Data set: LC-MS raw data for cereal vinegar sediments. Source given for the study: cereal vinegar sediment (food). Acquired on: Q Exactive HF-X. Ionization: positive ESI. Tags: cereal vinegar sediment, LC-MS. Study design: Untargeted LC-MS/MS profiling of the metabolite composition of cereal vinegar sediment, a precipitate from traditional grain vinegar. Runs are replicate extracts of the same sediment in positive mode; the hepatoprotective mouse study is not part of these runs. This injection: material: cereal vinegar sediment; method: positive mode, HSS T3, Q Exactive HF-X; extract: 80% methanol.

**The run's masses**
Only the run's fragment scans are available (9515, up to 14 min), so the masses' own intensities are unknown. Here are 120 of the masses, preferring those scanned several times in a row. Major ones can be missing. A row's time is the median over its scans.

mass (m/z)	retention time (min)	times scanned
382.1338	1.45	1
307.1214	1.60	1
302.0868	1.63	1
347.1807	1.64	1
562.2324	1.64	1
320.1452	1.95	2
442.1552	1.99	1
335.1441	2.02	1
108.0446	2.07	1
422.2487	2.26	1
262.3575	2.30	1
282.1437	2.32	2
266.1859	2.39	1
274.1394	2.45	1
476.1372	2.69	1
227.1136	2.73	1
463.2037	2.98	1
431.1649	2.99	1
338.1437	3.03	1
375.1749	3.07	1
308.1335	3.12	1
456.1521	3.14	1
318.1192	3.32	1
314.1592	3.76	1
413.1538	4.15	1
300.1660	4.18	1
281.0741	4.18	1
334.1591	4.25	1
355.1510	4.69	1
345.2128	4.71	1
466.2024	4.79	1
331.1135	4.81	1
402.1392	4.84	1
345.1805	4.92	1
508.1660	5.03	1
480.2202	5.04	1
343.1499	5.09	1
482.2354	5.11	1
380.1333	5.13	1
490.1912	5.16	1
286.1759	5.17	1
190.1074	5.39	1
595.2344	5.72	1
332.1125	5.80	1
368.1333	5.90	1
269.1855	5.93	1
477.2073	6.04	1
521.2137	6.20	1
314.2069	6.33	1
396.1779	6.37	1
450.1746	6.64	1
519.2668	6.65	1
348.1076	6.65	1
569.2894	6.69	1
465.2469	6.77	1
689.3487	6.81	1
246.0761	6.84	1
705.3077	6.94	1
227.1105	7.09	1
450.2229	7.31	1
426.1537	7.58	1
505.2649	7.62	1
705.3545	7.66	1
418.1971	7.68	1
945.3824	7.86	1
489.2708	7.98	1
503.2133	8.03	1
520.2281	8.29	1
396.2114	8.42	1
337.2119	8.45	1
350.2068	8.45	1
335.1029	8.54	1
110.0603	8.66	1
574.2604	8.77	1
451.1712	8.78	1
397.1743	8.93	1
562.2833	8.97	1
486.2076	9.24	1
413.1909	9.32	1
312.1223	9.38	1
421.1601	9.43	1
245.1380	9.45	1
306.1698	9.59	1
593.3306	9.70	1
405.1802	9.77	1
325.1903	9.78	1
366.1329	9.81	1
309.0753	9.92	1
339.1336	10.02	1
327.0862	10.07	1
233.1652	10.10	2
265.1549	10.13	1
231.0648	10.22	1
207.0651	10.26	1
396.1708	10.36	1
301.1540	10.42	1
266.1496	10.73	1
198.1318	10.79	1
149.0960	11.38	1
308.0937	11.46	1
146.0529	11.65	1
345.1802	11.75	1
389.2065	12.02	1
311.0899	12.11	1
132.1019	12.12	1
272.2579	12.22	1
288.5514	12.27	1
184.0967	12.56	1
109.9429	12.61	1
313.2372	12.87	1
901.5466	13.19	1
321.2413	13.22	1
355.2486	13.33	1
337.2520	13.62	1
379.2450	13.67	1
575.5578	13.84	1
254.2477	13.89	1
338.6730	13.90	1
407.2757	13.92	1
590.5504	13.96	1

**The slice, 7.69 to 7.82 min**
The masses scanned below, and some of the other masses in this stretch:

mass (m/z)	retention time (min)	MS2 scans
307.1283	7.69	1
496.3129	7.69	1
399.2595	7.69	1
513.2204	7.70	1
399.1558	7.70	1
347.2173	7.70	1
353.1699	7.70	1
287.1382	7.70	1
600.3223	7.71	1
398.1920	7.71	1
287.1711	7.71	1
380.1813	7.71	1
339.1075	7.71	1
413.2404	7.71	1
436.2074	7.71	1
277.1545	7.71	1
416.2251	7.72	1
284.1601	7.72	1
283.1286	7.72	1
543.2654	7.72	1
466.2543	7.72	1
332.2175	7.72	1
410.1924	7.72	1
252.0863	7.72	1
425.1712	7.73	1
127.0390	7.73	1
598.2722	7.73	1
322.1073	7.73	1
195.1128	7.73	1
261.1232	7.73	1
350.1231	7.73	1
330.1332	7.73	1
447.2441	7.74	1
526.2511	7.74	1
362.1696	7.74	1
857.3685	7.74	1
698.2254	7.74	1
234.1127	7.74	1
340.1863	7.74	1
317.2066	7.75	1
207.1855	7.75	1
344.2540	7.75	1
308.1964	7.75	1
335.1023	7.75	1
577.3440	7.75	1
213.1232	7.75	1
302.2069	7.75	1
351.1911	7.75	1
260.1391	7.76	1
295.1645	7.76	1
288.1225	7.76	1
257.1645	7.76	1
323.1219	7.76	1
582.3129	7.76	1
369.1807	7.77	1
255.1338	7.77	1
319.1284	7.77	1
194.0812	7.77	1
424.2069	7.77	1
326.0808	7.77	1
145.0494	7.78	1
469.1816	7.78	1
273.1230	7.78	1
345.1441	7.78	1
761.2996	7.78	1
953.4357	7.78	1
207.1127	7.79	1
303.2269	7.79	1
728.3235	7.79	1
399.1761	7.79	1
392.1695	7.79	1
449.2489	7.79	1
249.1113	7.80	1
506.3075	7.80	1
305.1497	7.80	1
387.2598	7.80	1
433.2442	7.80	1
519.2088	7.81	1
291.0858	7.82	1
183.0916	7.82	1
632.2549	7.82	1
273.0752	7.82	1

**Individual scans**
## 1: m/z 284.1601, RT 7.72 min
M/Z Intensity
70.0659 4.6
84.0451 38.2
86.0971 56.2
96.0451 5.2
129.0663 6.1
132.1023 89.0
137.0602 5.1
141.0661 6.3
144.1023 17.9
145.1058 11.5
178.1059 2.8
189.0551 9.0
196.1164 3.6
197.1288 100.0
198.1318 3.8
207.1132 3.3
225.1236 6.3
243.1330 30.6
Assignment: Ion formula C13H22N3O4+; adduct and structure open. Another ion of the same compound would help confirm this. (p = 0.91).
Annotated peaks: 225.1236 C11H17N2O3+ loss of C2H5NO | 197.1288 C10H17N2O2+ loss of C3H5NO2 | 144.1023 C7H14NO2+ | 141.0661 C6H9N2O2+ | 137.0602 C8H9O2+ | 132.1023 C6H14NO2+ | 129.0663 C5H9N2O2+ | 96.0451 C5H6NO+ | 86.0971 C5H12N+ | 84.0451 C4H6NO+ | 70.0659 C4H8N+

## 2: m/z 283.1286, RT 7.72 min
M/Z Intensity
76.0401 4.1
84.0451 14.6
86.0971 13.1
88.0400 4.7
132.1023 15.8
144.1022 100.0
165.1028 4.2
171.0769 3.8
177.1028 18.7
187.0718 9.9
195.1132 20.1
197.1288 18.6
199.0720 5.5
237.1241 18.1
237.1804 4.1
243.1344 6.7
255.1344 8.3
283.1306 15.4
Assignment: Ion formula C13H19N2O5+; adduct and structure open. (p = 0.97).
Annotated peaks: 283.1306 precursor | 255.1344 C12H19N2O4+ loss of CO | 237.1241 C12H17N2O3+ loss of CH2O2 | 199.0720 C8H11N2O4+ loss of C5H8O | 197.1288 C10H17N2O2+ loss of C3H2O3 | 195.1132 C10H15N2O2+ loss of C3H4O3 | 187.0718 C7H11N2O4+ loss of C6H8O | 177.1028 C10H13N2O+ | 165.1028 C9H13N2O+ | 144.1022 C7H14NO2+ | 132.1023 C6H14NO2+ | 88.0400 C3H6NO2+ | 86.0971 C5H12N+ | 84.0451 C4H6NO+ | 76.0401 C2H6NO2+

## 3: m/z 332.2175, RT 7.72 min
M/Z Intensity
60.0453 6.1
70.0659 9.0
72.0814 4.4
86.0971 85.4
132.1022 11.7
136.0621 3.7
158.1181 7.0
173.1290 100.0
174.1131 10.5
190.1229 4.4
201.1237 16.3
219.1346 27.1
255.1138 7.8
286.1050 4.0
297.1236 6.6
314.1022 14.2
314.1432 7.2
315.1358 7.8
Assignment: Ion C15H30N3O5+, likely [M+H]+ of C15H29N3O5; structure open. (p = 0.98).
Annotated peaks: 219.1346 C9H19N2O4+ | 201.1237 C9H17N2O3+ | 190.1229 C12H16NO+ | 174.1131 C8H16NO3+ | 173.1290 C8H17N2O2+ | 158.1181 C8H16NO2+ | 132.1022 C6H14NO2+ | 86.0971 C5H12N+ | 72.0814 C4H10N+ | 70.0659 C4H8N+ | 60.0453 C2H6NO+

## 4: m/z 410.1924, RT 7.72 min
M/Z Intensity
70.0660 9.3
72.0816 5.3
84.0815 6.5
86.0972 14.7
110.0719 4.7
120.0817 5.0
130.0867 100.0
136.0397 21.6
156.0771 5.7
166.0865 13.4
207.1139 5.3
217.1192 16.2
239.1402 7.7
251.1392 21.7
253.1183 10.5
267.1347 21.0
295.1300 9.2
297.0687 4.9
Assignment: Ion C19H28N3O7+, likely [M+H]+ of C19H27N3O7; structure open. (p = 0.92).
Annotated peaks: 295.1300 C14H19N2O5+ | 267.1347 C13H19N2O4+ | 251.1392 C13H19N2O3+ | 239.1402 C12H19N2O3+ | 217.1192 C9H17N2O4+ | 207.1139 C11H15N2O2+ | 166.0865 C9H12NO2+ | 156.0771 C6H10N3O2+ | 136.0397 C7H6NO2+ | 130.0867 C6H12NO2+ | 120.0817 C8H10N+ | 110.0719 C5H8N3+ | 86.0972 C5H12N+ | 84.0815 C5H10N+ | 72.0816 C4H10N+ | 70.0660 C4H8N+

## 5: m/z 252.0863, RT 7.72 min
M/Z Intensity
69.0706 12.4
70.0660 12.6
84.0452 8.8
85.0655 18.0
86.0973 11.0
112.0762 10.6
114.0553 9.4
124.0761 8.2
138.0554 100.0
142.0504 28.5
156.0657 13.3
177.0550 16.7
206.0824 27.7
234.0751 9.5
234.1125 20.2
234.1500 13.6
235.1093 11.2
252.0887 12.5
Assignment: Ion C12H14NO5+, likely [M+H]+ of C12H13NO5; structure open. (p = 0.85).
Annotated peaks: 252.0887 precursor | 206.0824 C11H12NO3+ loss of CH2O2 | 177.0550 C10H9O3+ loss of C2H5NO2 | 156.0657 C7H10NO3+ loss of C5H4O2 | 142.0504 C6H8NO3+ | 138.0554 C7H8NO2+ | 124.0761 C7H10NO+ | 114.0553 C5H8NO2+ | 112.0762 C6H10NO+ | 85.0655 C5H9O+ | 84.0452 C4H6NO+ | 70.0660 C4H8N+ | 69.0706 C5H9+

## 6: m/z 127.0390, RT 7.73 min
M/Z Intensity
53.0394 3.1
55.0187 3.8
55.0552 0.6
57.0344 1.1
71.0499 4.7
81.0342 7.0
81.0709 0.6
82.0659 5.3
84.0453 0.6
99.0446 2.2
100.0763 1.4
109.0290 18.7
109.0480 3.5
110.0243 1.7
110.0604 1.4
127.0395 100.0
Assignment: Ion formula C6H7O3+; adduct and structure open. (p = 1.00).
Annotated peaks: 127.0395 precursor | 109.0290 C6H5O2+ loss of H2O | 99.0446 C5H7O2+ loss of CO | 81.0342 C5H5O+ loss of CH2O2 | 71.0499 C4H7O+ loss of C2O2 | 57.0344 C3H5O+ loss of C3H2O2 | 55.0187 C3H3O+ loss of C3H4O2 | 53.0394 C4H5+ loss of C2H2O3

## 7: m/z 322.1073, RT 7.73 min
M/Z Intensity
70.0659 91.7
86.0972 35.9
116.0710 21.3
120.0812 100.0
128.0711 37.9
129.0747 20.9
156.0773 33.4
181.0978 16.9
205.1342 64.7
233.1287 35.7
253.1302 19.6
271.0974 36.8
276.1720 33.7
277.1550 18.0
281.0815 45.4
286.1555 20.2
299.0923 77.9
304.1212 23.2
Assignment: Low-mass fragments fit 156.0773 C6H10N3O2+, 128.0711 C6H10NO2+, 120.0812 C8H10N+, 116.0710 C5H10NO2+, 86.0972 C5H12N+, 70.0659 C4H8N+. No formula scored well. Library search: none.

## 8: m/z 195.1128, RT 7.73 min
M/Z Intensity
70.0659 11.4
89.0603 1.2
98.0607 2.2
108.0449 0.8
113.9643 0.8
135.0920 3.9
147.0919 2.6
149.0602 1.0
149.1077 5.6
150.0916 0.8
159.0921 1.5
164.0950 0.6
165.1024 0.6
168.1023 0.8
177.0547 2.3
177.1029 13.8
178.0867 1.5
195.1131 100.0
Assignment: Ion formula C10H15N2O2+; adduct and structure open. (p = 0.99).
Annotated peaks: 195.1131 precursor | 178.0867 C10H12NO2+ loss of NH3 | 177.1029 C10H13N2O+ loss of H2O | 168.1023 C9H14NO2+ loss of HCN | 165.1024 C9H13N2O+ loss of CH2O | 159.0921 C10H11N2+ loss of 2 H2O | 150.0916 C9H12NO+ loss of CH3NO | 149.1077 C9H13N2+ loss of CH2O2 | 149.0602 C9H9O2+ loss of CH6N2 | 147.0919 C9H11N2+ loss of CH4O2 | 135.0920 C8H11N2+ loss of C2H4O2 | 108.0449 C6H6NO+ loss of C4H9NO | 98.0607 C5H8NO+ loss of C5H7NO | 70.0659 C4H8N+

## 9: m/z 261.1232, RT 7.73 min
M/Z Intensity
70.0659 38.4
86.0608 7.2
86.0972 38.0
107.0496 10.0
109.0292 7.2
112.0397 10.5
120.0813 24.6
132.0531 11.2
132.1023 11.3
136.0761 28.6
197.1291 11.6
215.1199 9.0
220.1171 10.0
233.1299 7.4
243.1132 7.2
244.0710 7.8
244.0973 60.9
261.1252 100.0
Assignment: Ion formula C14H17N2O3+; adduct and structure open. (p = 1.00). Likely class: Carboxylic acids and derivatives.
Annotated peaks: 261.1252 precursor | 244.0973 C14H14NO3+ loss of NH3 | 243.1132 C14H15N2O2+ loss of H2O | 233.1299 C13H17N2O2+ loss of CO | 136.0761 C8H10NO+ | 120.0813 C8H10N+ | 112.0397 C5H6NO2+ | 109.0292 C6H5O2+ | 107.0496 C7H7O+ | 86.0972 C5H12N+ | 86.0608 C4H8NO+ | 70.0659 C4H8N+

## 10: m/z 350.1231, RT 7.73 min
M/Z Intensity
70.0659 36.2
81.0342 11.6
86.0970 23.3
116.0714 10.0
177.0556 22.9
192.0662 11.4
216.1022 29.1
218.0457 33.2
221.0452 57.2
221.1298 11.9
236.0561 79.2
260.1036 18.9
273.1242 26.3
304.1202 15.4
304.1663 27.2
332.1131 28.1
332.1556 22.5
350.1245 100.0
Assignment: Ion C17H20NO7+, likely [M+H]+ of C17H19NO7; structure open. (p = 0.85).
Annotated peaks: 350.1245 precursor | 304.1202 C16H18NO5+ loss of CH2O2 | 236.0561 C11H10NO5+ | 221.0452 C11H9O5+ | 218.0457 C11H8NO4+ | 216.1022 C13H14NO2+ | 192.0662 C10H10NO3+ | 177.0556 C10H9O3+ | 116.0714 C5H10NO2+ | 86.0970 C5H12N+ | 81.0342 C5H5O+ | 70.0659 C4H8N+

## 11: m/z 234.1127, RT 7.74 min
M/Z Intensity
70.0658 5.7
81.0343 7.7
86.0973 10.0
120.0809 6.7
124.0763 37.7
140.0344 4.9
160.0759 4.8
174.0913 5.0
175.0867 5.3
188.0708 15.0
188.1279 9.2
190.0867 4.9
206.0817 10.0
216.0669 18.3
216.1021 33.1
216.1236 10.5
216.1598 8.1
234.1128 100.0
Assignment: Ion formula C13H16NO3+; adduct and structure open. (p = 0.99).
Annotated peaks: 234.1128 precursor | 216.1021 C13H14NO2+ loss of H2O | 206.0817 C11H12NO3+ loss of C2H4 | 190.0867 C11H12NO2+ loss of C2H4O | 188.0708 C11H10NO2+ loss of C2H6O | 174.0913 C11H12NO+ loss of C2H4O2 | 160.0759 C10H10NO+ loss of C3H6O2 | 140.0344 C6H6NO3+ loss of C7H10 | 124.0763 C7H10NO+ | 120.0809 C8H10N+ | 86.0973 C5H12N+ | 81.0343 C5H5O+ | 70.0658 C4H8N+

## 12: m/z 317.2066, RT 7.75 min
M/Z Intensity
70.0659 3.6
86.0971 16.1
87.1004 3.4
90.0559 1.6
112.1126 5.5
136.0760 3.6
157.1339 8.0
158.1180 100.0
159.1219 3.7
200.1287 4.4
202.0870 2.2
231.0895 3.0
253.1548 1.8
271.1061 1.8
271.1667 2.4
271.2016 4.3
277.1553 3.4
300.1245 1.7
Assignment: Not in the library, but it fragments like Pro-ile (CCC(C)C(NC(=O)C1CCCN1)C(=O)O) offset by +88.0524 = +C4H8O2. Ion C15H29N2O5+, neutral C15H28N2O5. The scaffold is a hypothesis.
Annotated peaks: 271.1667 C13H23N2O4+ loss of C2H6O | 158.1180 C8H16NO2+ | 86.0971 C5H12N+ | 70.0659 C4H8N+

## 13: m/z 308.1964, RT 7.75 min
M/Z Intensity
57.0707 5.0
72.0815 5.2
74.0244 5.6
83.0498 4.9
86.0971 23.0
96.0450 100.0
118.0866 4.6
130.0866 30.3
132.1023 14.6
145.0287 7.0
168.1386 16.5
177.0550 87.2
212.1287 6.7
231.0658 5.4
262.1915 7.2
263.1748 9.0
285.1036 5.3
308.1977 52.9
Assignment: Ion formula probably C16H26N3O3+. (p = 0.82).
Annotated peaks: 308.1977 precursor | 212.1287 C11H18NO3+ loss of C5H8N2 | 177.0550 C10H9O3+ | 168.1386 C10H18NO+ | 145.0287 C9H5O2+ | 132.1023 C6H14NO2+ | 130.0866 C6H12NO2+ | 118.0866 C5H12NO2+ | 96.0450 C5H6NO+ | 86.0971 C5H12N+ | 83.0498 C5H7O+ | 74.0244 C2H4NO2+ | 72.0815 C4H10N+ | 57.0707 C4H9+

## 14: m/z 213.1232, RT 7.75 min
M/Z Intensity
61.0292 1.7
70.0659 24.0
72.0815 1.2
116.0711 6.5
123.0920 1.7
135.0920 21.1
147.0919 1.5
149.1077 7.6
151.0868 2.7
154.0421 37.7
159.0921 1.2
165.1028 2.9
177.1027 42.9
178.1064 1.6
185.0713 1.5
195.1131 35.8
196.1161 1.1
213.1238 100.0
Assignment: Ion C10H17N2O3+, likely [M+H]+ of C10H16N2O3; structure open. (p = 0.94). Likely class: Diazines.
Annotated peaks: 213.1238 precursor | 195.1131 C10H15N2O2+ loss of H2O | 177.1027 C10H13N2O+ loss of 2 H2O | 165.1028 C9H13N2O+ loss of CH4O2 | 151.0868 C8H11N2O+ loss of C2H6O2 | 149.1077 C9H13N2+ loss of CH2O2 + H2O | 135.0920 C8H11N2+ loss of C2H6O3 | 123.0920 C7H11N2+ loss of C3H6O3 | 116.0711 C5H10NO2+ loss of C5H7NO | 70.0659 C4H8N+
Structure candidates for C10H16N2O3 [M+H]+, most likely first: Cc1cnc(C)c(CC(O)C(O)CO)n1 (in silico): 8% | 4-(5,6-dimethylpyrazin-2-yl)butane-1,2,3-triol, Cc1ncc(CC(O)C(O)CO)nc1C: 7% | Cc1cnc(CC(O)C(O)CO)c(C)n1 (in silico): 4% | none of these: 81%

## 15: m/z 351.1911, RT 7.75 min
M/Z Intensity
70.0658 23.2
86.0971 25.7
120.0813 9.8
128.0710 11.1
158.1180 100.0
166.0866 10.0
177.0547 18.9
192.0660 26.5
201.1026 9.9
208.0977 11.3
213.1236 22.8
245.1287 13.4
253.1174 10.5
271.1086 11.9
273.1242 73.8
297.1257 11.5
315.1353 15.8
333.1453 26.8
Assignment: Ion C18H27N2O5+, likely [M+H]+ of C18H26N2O5; structure open. (p = 0.82).
Annotated peaks: 273.1242 C15H17N2O3+ | 271.1086 C15H15N2O3+ | 245.1287 C14H17N2O2+ | 213.1236 C10H17N2O3+ | 208.0977 C11H14NO3+ | 201.1026 C12H13N2O+ | 192.0660 C10H10NO3+ | 177.0547 C10H9O3+ | 166.0866 C9H12NO2+ | 158.1180 C8H16NO2+ | 128.0710 C6H10NO2+ | 120.0813 C8H10N+ | 86.0971 C5H12N+ | 70.0658 C4H8N+

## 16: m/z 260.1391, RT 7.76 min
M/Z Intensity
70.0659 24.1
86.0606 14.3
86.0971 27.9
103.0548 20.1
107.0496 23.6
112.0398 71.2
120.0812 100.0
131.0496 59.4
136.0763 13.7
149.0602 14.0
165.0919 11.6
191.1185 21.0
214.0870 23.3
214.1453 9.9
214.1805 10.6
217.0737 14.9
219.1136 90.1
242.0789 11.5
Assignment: Ion formula probably C14H18N3O2+. (p = 0.82).
Annotated peaks: 219.1136 C12H15N2O2+ loss of C2H3N | 214.0870 C13H12NO2+ loss of CH6N2 | 191.1185 C11H15N2O+ loss of C3H3NO | 165.0919 C10H13O2+ loss of C4H5N3 | 149.0602 C9H9O2+ | 136.0763 C8H10NO+ | 131.0496 C9H7O+ | 120.0812 C8H10N+ | 112.0398 C5H6NO2+ | 107.0496 C7H7O+ | 103.0548 C8H7+ | 86.0971 C5H12N+ | 86.0606 C4H8NO+ | 70.0659 C4H8N+

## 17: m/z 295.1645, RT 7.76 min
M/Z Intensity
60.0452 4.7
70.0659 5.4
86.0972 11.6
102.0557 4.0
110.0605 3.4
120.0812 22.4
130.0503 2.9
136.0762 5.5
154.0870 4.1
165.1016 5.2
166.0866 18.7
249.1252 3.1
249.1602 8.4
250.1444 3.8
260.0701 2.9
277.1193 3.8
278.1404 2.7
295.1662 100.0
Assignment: Ion C15H23N2O4+, likely [M+H]+ of C15H22N2O4; structure open. (p = 0.94). Likely class: Carboxylic acids and derivatives.
Annotated peaks: 295.1662 precursor | 278.1404 C15H20NO4+ loss of NH3 | 250.1444 C14H20NO3+ loss of CH3NO | 249.1602 C14H21N2O2+ loss of CH2O2 | 249.1252 C13H17N2O3+ loss of C2H6O | 166.0866 C9H12NO2+ | 154.0870 C8H12NO2+ | 136.0762 C8H10NO+ | 130.0503 C5H8NO3+ | 120.0812 C8H10N+ | 110.0605 C6H8NO+ | 102.0557 C4H8NO2+ | 86.0972 C5H12N+ | 70.0659 C4H8N+ | 60.0452 C2H6NO+

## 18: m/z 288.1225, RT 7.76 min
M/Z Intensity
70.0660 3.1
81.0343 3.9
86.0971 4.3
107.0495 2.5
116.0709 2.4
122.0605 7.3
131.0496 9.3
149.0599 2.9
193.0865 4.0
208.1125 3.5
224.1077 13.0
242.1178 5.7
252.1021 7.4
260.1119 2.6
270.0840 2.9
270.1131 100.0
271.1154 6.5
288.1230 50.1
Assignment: Ion formula C16H18NO4+; adduct and structure open. (p = 1.00).
Annotated peaks: 288.1230 precursor | 270.1131 C16H16NO3+ loss of H2O | 252.1021 C16H14NO2+ loss of 2 H2O | 242.1178 C15H16NO2+ loss of CH2O2 | 224.1077 C15H14NO+ loss of CH2O2 + H2O | 131.0496 C9H7O+ | 122.0605 C7H8NO+ | 86.0971 C5H12N+

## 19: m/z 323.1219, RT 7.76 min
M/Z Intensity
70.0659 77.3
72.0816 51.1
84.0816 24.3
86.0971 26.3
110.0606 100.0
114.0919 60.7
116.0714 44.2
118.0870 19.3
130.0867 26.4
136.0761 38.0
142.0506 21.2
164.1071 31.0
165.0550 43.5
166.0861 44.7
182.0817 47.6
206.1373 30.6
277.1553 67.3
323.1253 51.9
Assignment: Low-mass fragments fit 142.0506 C6H8NO3+, 136.0761 C8H10NO+, 130.0867 C6H12NO2+, 118.0870 C5H12NO2+, 116.0714 C5H10NO2+, 114.0919 C6H12NO+, 110.0606 C6H8NO+, 86.0971 C5H12N+, 84.0816 C5H10N+, 72.0816 C4H10N+, 70.0659 C4H8N+. No formula scored well. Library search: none.

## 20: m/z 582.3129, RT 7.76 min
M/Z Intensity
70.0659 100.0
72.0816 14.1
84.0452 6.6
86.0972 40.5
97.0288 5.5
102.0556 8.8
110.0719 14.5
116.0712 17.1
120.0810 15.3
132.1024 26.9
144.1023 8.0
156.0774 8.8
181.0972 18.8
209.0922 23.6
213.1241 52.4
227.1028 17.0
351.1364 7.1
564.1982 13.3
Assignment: Ion C27H44N5O9+, likely [M+H]+ of C27H43N5O9; structure open. (p = 0.84).
Annotated peaks: 227.1028 C10H15N2O4+ | 213.1241 C10H17N2O3+ | 209.0922 C10H13N2O3+ | 181.0972 C9H13N2O2+ | 156.0774 C6H10N3O2+ | 144.1023 C7H14NO2+ | 132.1024 C6H14NO2+ | 120.0810 C8H10N+ | 116.0712 C5H10NO2+ | 110.0719 C5H8N3+ | 102.0556 C4H8NO2+ | 97.0288 C5H5O2+ | 86.0972 C5H12N+ | 84.0452 C4H6NO+ | 72.0816 C4H10N+ | 70.0659 C4H8N+

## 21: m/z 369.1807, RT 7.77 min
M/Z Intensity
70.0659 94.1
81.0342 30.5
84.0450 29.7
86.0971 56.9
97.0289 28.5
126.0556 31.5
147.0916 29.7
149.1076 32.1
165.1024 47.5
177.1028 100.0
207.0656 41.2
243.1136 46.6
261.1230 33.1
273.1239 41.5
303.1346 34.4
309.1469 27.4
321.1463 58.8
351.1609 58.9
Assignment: Low-mass fragments fit 149.1076 C9H13N2+, 126.0556 C6H8NO2+, 97.0289 C5H5O2+, 86.0971 C5H12N+, 84.0450 C4H6NO+, 81.0342 C5H5O+, 70.0659 C4H8N+. No formula scored well. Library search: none.

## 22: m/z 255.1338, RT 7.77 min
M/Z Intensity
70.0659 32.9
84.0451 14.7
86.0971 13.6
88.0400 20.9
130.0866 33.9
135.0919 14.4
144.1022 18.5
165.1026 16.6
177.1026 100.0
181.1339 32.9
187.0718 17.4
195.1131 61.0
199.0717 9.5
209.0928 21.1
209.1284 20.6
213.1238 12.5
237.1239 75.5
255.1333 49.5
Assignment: Ion formula C12H19N2O4+; adduct and structure open. (p = 0.99).
Annotated peaks: 255.1333 precursor | 237.1239 C12H17N2O3+ loss of H2O | 213.1238 C10H17N2O3+ loss of C2H2O | 209.0928 C10H13N2O3+ loss of C2H6O | 199.0717 C8H11N2O4+ loss of C4H8 | 195.1131 C10H15N2O2+ loss of C2H4O2 | 187.0718 C7H11N2O4+ loss of C5H8 | 181.1339 C10H17N2O+ loss of C2H2O3 | 177.1026 C10H13N2O+ loss of C2H6O3 | 165.1026 C9H13N2O+ loss of C3H6O3 | 144.1022 C7H14NO2+ | 135.0919 C8H11N2+ | 130.0866 C6H12NO2+ | 88.0400 C3H6NO2+ | 86.0971 C5H12N+ | 84.0451 C4H6NO+ | 70.0659 C4H8N+

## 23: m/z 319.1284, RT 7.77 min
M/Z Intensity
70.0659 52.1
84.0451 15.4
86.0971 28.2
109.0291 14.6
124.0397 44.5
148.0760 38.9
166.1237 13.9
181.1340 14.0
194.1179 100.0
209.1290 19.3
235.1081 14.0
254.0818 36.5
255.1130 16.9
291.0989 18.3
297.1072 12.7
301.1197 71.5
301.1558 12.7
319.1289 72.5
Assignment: Ion C16H19N2O5+, likely [M+H]+ of C16H18N2O5; structure open. (p = 0.82).
Annotated peaks: 319.1289 precursor | 301.1197 C16H17N2O4+ loss of H2O | 291.0989 C14H15N2O5+ loss of C2H4 | 255.1130 C15H15N2O2+ loss of CH2O2 + H2O | 254.0818 C15H12NO3+ | 235.1081 C12H15N2O3+ loss of C4H4O2 | 194.1179 C11H16NO2+ | 166.1237 C10H16NO+ | 148.0760 C9H10NO+ | 124.0397 C6H6NO2+ | 109.0291 C6H5O2+ | 86.0971 C5H12N+ | 84.0451 C4H6NO+ | 70.0659 C4H8N+

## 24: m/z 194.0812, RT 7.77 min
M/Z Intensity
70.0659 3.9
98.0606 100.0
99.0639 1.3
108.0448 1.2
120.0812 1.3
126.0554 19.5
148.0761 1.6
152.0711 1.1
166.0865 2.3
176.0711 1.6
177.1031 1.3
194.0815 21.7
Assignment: Ion formula probably C10H12NO3+. (p = 0.71).
Annotated peaks: 194.0815 precursor | 126.0554 C6H8NO2+ loss of C4H4O | 98.0606 C5H8NO+ loss of C5H4O2

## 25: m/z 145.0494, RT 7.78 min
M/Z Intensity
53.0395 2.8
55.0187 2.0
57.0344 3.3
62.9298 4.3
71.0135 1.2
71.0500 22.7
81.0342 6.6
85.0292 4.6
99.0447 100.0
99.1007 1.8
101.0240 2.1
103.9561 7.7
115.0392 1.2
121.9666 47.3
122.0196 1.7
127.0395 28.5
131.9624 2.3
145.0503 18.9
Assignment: Ion formula C6H9O4+; adduct and structure open. (p = 0.99).
Annotated peaks: 145.0503 precursor | 127.0395 C6H7O3+ loss of H2O | 99.0447 C5H7O2+ loss of CH2O2 | 85.0292 C4H5O2+ loss of C2H4O2 | 81.0342 C5H5O+ loss of CH2O2 + H2O | 71.0500 C4H7O+ loss of C2H2O3

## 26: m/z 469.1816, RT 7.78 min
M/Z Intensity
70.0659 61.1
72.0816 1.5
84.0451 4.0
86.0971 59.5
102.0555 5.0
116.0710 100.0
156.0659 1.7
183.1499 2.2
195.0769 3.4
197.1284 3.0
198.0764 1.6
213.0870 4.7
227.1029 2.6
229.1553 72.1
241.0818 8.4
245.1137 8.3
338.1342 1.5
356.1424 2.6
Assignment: Low-mass fragments fit 116.0710 C5H10NO2+, 102.0555 C4H8NO2+, 86.0971 C5H12N+, 70.0659 C4H8N+. No formula scored well. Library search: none.

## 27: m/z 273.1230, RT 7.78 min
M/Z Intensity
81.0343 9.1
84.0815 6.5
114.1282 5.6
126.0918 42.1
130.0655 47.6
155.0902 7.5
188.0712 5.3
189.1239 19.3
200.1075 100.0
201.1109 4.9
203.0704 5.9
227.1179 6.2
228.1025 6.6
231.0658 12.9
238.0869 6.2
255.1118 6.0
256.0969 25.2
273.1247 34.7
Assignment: Ion formula C15H17N2O3+; adduct and structure open. (p = 0.98).
Annotated peaks: 273.1247 precursor | 238.0869 C15H12NO2+ loss of H2O + NH3 | 228.1025 C14H14NO2+ loss of CH3NO | 203.0704 C12H11O3+ loss of C3H6N2 | 200.1075 C13H14NO+ loss of C2H3NO2 | 188.0712 C11H10NO2+ loss of C4H7NO | 130.0655 C9H8N+ | 126.0918 C7H12NO+ | 84.0815 C5H10N+ | 81.0343 C5H5O+

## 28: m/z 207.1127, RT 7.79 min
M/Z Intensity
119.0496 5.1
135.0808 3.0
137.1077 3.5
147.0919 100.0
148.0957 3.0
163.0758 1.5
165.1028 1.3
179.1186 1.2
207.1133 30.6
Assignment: Ion formula C11H15N2O2+; adduct and structure open. (p = 0.99).
Annotated peaks: 207.1133 precursor | 147.0919 C9H11N2+ loss of C2H4O2 | 119.0496 C8H7O+ loss of C3H8N2O

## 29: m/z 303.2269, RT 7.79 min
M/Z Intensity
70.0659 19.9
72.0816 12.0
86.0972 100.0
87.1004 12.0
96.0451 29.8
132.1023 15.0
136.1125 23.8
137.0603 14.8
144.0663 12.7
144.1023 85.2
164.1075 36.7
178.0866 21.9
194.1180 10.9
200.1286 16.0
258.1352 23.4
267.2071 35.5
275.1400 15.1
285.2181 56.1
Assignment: Ion formula probably C15H31N2O4+. (p = 0.55).
Annotated peaks: 285.2181 C15H29N2O3+ loss of H2O | 267.2071 C15H27N2O2+ loss of 2 H2O | 200.1286 C10H18NO3+ | 164.1075 C10H14NO+ | 144.1023 C7H14NO2+ | 144.0663 C6H10NO3+ | 137.0603 C8H9O2+ | 136.1125 C9H14N+ | 132.1023 C6H14NO2+ | 96.0451 C5H6NO+ | 86.0972 C5H12N+ | 72.0816 C4H10N+ | 70.0659 C4H8N+

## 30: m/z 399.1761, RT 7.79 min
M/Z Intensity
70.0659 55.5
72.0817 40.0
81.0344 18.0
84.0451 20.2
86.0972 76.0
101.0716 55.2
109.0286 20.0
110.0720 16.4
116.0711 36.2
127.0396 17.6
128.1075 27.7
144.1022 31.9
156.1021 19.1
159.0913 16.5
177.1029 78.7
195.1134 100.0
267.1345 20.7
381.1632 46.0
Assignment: Ion C18H27N2O8+; neutral C18H26N2O8, RDBE 7; structure open.
Annotated peaks: 267.1345 C13H19N2O4+ | 195.1134 C10H15N2O2+ | 177.1029 C10H13N2O+ | 156.1021 C8H14NO2+ | 144.1022 C7H14NO2+ | 128.1075 C7H14NO+ | 127.0396 C6H7O3+ | 116.0711 C5H10NO2+ | 109.0286 C6H5O2+ | 101.0716 C4H9N2O+ | 86.0972 C5H12N+ | 84.0451 C4H6NO+ | 81.0344 C5H5O+ | 72.0817 C4H10N+ | 70.0659 C4H8N+

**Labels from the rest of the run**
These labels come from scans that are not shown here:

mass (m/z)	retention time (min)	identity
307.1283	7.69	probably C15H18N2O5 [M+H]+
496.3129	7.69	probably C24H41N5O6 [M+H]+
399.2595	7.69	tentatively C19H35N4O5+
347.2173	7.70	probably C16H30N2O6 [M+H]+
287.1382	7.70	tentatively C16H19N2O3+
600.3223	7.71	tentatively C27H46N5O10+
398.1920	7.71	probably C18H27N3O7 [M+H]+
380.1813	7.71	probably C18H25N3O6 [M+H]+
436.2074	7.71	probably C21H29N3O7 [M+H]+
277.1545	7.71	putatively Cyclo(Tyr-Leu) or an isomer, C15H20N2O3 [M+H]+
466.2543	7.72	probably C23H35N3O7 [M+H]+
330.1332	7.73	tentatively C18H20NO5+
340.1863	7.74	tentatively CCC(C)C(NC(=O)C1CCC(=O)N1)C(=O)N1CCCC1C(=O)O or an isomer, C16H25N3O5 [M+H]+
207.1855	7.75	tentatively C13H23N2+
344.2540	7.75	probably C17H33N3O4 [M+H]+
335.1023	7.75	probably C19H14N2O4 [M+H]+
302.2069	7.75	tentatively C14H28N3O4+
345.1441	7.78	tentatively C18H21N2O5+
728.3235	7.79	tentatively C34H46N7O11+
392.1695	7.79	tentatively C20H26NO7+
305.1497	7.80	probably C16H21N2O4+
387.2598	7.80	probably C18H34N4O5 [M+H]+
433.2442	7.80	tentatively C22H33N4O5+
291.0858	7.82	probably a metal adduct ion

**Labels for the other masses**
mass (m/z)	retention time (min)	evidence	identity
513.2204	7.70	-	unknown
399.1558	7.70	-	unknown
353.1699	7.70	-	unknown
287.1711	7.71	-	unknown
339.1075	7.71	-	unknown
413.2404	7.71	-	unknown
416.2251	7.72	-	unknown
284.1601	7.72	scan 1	probably C13H22N3O4+
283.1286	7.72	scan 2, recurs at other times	C13H19N2O5+ (perhaps background, or a peak's tail)
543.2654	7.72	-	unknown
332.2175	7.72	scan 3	probably C15H29N3O5 [M+H]+
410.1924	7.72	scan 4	probably C19H27N3O7 [M+H]+
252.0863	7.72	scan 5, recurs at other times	probably C12H13NO5 [M+H]+ (perhaps background, or a peak's tail)
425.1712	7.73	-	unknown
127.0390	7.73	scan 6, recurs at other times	C6H7O3+ (perhaps background, or a peak's tail)
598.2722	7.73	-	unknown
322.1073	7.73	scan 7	unknown
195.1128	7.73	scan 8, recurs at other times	C10H15N2O2+ (perhaps background, or a peak's tail)
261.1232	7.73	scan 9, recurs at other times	C14H17N2O3+ (perhaps background, or a peak's tail)
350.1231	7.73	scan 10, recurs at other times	probably C17H19NO7 [M+H]+ (perhaps background, or a peak's tail)
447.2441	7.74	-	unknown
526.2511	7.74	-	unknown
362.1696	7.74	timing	probably [M+Na]+ of the molecule that gives 340.1863 (tentatively CCC(C)C(NC(=O)C1CCC(=O)N1)C(=O)N1CCCC1C(=O)O or an isomer)
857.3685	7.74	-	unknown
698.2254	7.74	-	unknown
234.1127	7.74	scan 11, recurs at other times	C13H16NO3+ (perhaps background, or a peak's tail)
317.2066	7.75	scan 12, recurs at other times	C15H29N2O5+ (perhaps background, or a peak's tail)
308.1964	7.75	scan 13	tentatively C16H26N3O3+
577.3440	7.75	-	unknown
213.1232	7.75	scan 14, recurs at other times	probably C10H16N2O3 [M+H]+ (perhaps background, or a peak's tail)
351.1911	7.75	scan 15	probably C18H26N2O5 [M+H]+
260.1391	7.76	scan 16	tentatively C14H18N3O2+
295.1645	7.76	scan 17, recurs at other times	probably C15H22N2O4 [M+H]+ (perhaps background, or a peak's tail)
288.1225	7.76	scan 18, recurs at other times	C16H18NO4+ (perhaps background, or a peak's tail)
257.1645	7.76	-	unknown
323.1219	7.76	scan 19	unknown
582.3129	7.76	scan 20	probably C27H43N5O9 [M+H]+
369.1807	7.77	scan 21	unknown
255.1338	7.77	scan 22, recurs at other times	C12H19N2O4+ (perhaps background, or a peak's tail)
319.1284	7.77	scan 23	probably C16H18N2O5 [M+H]+
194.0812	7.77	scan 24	tentatively C10H12NO3+
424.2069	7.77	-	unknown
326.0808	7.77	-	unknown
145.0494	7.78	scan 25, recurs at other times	C6H9O4+ (perhaps background, or a peak's tail)
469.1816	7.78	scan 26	unknown
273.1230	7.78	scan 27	C15H17N2O3+
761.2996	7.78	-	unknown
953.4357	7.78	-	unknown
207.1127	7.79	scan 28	C11H15N2O2+
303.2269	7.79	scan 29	tentatively C15H31N2O4+
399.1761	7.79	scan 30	C18H27N2O8+
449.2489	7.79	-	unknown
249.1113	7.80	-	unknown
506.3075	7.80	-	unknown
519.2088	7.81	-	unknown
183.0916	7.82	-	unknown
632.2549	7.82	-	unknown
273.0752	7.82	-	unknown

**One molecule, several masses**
- At 7.74 min, 2 masses probably come from one molecule, tentatively CCC(C)C(NC(=O)C1CCC(=O)N1)C(=O)N1CCCC1C(=O)O or an isomer (C16H25N3O5): 340.1863 [M+H]+ and 362.1696 [M+Na]+.